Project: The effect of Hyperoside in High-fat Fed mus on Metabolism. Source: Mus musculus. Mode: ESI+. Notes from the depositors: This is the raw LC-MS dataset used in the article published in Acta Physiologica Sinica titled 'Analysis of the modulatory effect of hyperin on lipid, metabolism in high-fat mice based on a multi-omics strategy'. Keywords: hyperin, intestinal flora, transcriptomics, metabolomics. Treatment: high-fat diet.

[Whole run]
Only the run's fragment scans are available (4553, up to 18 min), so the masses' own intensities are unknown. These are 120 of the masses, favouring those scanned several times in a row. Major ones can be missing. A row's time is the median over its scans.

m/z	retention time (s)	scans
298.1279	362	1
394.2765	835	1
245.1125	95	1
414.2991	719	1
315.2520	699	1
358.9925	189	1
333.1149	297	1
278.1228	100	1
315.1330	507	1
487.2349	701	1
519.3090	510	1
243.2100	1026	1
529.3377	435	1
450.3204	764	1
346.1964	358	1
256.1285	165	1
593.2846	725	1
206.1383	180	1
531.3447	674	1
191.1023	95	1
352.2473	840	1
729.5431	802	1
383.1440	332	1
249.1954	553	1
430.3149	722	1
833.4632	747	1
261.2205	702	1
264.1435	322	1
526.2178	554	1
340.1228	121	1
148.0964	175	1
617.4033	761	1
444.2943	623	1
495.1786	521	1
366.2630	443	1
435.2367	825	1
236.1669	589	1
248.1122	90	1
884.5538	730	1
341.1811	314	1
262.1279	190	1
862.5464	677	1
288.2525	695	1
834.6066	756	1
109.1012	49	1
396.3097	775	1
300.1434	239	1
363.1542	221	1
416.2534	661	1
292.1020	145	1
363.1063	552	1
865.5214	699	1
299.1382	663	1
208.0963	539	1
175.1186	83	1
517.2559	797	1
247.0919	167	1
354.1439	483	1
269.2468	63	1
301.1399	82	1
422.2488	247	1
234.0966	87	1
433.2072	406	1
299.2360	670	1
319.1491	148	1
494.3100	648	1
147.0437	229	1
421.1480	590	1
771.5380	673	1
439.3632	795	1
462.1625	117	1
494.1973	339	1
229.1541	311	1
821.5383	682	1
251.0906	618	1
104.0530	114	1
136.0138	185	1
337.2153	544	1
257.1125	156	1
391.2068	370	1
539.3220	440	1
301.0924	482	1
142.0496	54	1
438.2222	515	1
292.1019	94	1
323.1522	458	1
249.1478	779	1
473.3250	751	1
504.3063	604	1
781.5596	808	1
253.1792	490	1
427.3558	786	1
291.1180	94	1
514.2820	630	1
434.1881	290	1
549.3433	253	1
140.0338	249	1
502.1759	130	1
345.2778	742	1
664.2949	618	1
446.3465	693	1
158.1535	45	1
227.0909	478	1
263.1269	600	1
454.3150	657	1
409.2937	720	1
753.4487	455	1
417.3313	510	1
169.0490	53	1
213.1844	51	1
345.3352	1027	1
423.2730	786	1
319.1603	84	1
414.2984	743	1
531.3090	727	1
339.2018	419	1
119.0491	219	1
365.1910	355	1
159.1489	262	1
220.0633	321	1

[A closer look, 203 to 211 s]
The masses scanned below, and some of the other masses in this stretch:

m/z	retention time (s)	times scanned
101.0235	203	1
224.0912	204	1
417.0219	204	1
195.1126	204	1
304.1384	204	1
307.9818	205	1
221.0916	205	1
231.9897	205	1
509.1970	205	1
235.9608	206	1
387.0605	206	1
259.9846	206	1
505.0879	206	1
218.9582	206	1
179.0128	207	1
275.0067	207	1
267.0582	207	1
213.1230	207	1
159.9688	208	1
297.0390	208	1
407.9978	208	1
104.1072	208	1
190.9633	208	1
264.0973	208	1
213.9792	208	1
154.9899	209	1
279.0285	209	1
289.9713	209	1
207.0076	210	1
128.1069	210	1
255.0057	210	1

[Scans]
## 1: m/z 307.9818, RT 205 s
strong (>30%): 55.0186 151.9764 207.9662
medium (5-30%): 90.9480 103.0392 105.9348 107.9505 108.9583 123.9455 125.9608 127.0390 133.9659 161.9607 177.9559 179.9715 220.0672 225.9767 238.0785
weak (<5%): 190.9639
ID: Reads as inorganic or metal-containing ion.

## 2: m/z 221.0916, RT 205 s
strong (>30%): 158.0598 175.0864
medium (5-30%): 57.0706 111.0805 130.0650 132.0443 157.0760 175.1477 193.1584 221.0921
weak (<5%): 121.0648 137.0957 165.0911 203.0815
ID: C11H13N2O3+; most likely C11H12N2O3 as [M+H]+. No structure assigned.
Possible structures for C11H12N2O3 [M+H]+ (probability):
  Oxindolylalanine, NC(CC1C(=O)Nc2ccccc21)C(=O)O, p=0.37
  O=C(O)C1CC2c3ccccc3NOC2N1, p=0.04
  2-(3-amino-2-oxo-3,4-dihydro-1H-quinolin-4-yl)acetic acid, NC1C(=O)Nc2ccccc2C1CC(=O)O, p=0.04
  O=C(O)C1CC2(O)c3ccccc3NC2N1, p=0.03
  something else, p=0.52
Assigned peaks:
  221.0921: precursor
  203.0815: C11H11N2O2+ (H2O lost)
  175.0864: C10H11N2O+ (CH2O2 lost)
  165.0911: C10H13O2+ (CN2O lost)
  158.0598: C10H8NO+ (CH5NO2 lost)
  157.0760: C10H9N2+ (CH2O2 + H2O lost)
  137.0957: C9H13O+ (C2N2O2 lost)
  132.0443: C8H6NO+ (C3H7NO2 lost)
  130.0650: C9H8N+ (C2H5NO3 lost)
  121.0648: C8H9O+ (C3H4N2O2 lost)
  111.0805: C7H11O+ (C4H2N2O2 lost)
  57.0706: C4H9+ (C7H4N2O3 lost)

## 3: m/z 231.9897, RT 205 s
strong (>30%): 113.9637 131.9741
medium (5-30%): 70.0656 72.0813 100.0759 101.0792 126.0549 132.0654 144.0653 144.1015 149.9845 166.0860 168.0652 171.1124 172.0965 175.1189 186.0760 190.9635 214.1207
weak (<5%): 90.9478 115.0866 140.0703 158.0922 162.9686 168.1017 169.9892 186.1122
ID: Unassigned.

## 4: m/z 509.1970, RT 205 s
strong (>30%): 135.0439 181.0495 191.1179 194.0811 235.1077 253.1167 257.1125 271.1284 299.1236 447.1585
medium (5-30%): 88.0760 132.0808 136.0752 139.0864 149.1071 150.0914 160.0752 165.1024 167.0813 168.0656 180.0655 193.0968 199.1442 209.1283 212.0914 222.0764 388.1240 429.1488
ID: Small ions: 168.0656 C8H10NO3+, 167.0813 C8H11N2O2+, 165.1024 C9H13N2O+, 160.0752 C10H10NO+, 150.0914 C9H12NO+, 149.1071 C9H13N2+, 139.0864 C7H11N2O+, 136.0752 C8H10NO+, 132.0808 C9H10N+, 88.0760 C4H10NO+. Possible markers: 136.0752 (tyrosine immonium).

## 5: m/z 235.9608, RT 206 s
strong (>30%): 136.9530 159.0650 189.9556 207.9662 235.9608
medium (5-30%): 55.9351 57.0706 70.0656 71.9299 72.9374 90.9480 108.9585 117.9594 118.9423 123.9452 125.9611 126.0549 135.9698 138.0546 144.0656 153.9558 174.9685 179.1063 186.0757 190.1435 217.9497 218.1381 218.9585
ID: Reads as inorganic or metal-containing ion.

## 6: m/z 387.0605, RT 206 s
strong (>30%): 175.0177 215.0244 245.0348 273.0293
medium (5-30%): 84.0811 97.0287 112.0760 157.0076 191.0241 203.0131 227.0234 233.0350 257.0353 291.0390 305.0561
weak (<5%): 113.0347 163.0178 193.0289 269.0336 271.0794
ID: Small ions: 112.0760 C6H10NO+, 97.0287 C5H5O2+, 84.0811 C5H10N+. Formula candidates: C19H13F2N2O3S+, score 0.22; C13H17N4O6P2+, score 0.10.

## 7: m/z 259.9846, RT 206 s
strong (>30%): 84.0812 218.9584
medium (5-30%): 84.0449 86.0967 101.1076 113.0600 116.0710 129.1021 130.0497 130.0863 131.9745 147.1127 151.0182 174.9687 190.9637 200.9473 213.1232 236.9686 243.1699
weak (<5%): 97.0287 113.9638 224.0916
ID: No confident match or formula.

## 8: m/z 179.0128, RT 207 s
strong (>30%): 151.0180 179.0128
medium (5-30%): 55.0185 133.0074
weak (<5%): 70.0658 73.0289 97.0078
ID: Precursor loses CO to 151.0180, CH2O2 to 133.0074.

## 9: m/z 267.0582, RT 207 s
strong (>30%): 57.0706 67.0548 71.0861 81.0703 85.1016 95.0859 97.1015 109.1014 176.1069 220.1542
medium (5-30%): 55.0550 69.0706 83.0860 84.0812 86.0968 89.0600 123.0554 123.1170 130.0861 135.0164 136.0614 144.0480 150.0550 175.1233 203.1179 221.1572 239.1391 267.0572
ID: Precursor loses C5H8O4 to 135.0164. Small ions: 136.0614 C5H6N5+, 123.0554 C6H7N2O+, 89.0600 C4H9O2+, 84.0812 C5H10N+. Possible markers: 84.0812 (lysine or pipecolate immonium).

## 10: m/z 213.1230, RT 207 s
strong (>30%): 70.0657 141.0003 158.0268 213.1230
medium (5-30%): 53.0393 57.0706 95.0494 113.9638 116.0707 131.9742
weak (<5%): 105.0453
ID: C10H17N2O3+; most likely C10H16N2O3 as [M+H]+. No structure assigned. Class: Carboxylic acids and derivatives.
Possible structures for C10H16N2O3 [M+H]+ (probability):
  Pro-Pro, O=C(O)C1CCCN1C(=O)C1CCCN1, p=0.29
  something else, p=0.71
Assigned peaks:
  213.1230: precursor
  116.0707: C5H10NO2+ (C5H7NO lost)
  105.0453: C6H5N2+
  95.0494: C6H7O+ (C4H10N2O2 lost)
  70.0657: C4H8N+ (C6H9NO3 lost)
  57.0706: C4H9+ (C6H8N2O3 lost)
  53.0393: C4H5+ (C6H12N2O3 lost)

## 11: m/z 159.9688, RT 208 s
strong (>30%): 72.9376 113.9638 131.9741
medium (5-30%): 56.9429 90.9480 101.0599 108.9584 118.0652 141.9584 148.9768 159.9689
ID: Reads as inorganic or metal-containing ion.

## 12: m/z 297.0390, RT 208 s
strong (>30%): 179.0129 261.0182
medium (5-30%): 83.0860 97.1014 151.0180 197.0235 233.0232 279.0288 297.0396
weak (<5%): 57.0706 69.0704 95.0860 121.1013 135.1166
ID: Precursor loses H2O to 279.0288, 2 H2O to 261.0182. Formula candidates: C16H9O6+, score 0.89. Top candidate: [M+H]+ of C16H8O6.

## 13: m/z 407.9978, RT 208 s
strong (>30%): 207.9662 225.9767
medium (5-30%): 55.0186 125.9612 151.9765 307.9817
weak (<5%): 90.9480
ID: Reads as inorganic or metal-containing ion.

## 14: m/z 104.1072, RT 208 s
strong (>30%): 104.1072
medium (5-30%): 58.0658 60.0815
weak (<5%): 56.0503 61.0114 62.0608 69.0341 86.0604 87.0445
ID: [M]+ of C5H14NO; a weak lead is Choline, C[N+](C)(C)CCO or something close to it. Class: Organonitrogen compounds.
Possible structures for C5H14NO [M]+ (probability):
  Choline, C[N+](C)(C)CCO, p=0.46
  something else, p=0.54
Assigned peaks:
  104.1072: precursor
  62.0608: C2H8NO+ (C3H6 lost)
  60.0815: C3H10N+ (C2H4O lost)
  58.0658: C3H8N+ (C2H6O lost)
  56.0503: C3H6N+

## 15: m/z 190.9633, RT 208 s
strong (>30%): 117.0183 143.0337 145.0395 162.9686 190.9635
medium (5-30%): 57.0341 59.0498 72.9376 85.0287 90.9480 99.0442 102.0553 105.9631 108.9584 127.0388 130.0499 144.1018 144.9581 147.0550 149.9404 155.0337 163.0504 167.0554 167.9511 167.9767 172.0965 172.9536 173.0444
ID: Precursor loses CO to 162.9686, CH2O2 to 144.9581.

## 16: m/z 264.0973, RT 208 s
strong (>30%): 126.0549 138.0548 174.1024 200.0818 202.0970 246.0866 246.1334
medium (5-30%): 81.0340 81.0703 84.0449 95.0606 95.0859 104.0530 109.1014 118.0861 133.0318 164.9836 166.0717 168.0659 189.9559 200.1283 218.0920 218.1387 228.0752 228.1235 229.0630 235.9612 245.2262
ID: C12H14N3O4+; most likely C12H13N3O4 as [M+H]+. No structure assigned.
Assigned peaks:
  246.0866: C12H12N3O3+ (H2O lost)
  218.0920: C11H12N3O2+ (CH2O2 lost)
  202.0970: C11H12N3O+ (CH2O3 lost)
  200.0818: C11H10N3O+ (CH2O2 + H2O lost)
  174.1024: C10H12N3+ (C2H2O4 lost)
  168.0659: C8H10NO3+ (C4H4N2O lost)
  138.0548: C7H8NO2+ (C5H6N2O2 lost)
  126.0549: C6H8NO2+ (C6H6N2O2 lost)
  95.0859: C7H11+ (C5H3N3O4 lost)
  95.0606: C5H7N2+ (C7H7NO4 lost)
  84.0449: C4H6NO+ (C8H8N2O3 lost)
  81.0703: C6H9+ (C6H5N3O4 lost)
  81.0340: C5H5O+ (C7H9N3O3 lost)

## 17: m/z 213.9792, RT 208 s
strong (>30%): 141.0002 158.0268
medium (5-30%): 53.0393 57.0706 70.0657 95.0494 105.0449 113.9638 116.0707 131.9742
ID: Unknown.

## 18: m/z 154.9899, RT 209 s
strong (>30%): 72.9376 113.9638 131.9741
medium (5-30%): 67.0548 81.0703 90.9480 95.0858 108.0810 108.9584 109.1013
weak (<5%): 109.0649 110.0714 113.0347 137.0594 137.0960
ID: Reads as inorganic or metal-containing ion.

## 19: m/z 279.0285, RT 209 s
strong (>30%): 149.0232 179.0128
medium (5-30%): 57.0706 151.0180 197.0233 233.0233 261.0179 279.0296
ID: Precursor loses H2O to 261.0179, CH2O2 to 233.0233. Formula candidates: C8H13N2O5P2+, score 0.16.

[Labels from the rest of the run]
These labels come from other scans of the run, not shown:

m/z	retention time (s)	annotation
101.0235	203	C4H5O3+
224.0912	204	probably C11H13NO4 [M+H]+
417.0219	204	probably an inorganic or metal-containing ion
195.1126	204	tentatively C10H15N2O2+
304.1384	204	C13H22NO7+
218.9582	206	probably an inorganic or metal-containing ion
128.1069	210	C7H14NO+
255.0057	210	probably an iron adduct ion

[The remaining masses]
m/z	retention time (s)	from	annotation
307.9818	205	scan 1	probably an inorganic or metal-containing ion
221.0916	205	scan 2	probably C11H12N2O3 [M+H]+
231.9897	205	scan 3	unknown
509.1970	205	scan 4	unknown
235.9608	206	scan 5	probably an inorganic or metal-containing ion
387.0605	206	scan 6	unknown
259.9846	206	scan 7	unknown
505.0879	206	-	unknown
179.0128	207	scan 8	unknown
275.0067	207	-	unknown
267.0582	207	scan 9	unknown
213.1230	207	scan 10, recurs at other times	probably C10H16N2O3 [M+H]+ (perhaps background, or a peak's tail)
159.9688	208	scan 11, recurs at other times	probably an inorganic or metal-containing ion (perhaps background, or a peak's tail)
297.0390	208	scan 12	unknown
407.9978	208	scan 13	probably an inorganic or metal-containing ion
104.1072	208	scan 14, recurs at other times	tentatively Choline or an isomer, C5H14NO [M]+ (perhaps background, or a peak's tail)
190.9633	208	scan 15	unknown
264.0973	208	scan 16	probably C12H13N3O4 [M+H]+
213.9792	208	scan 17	unknown
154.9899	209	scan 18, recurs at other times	probably an inorganic or metal-containing ion (perhaps background, or a peak's tail)
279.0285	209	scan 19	unknown
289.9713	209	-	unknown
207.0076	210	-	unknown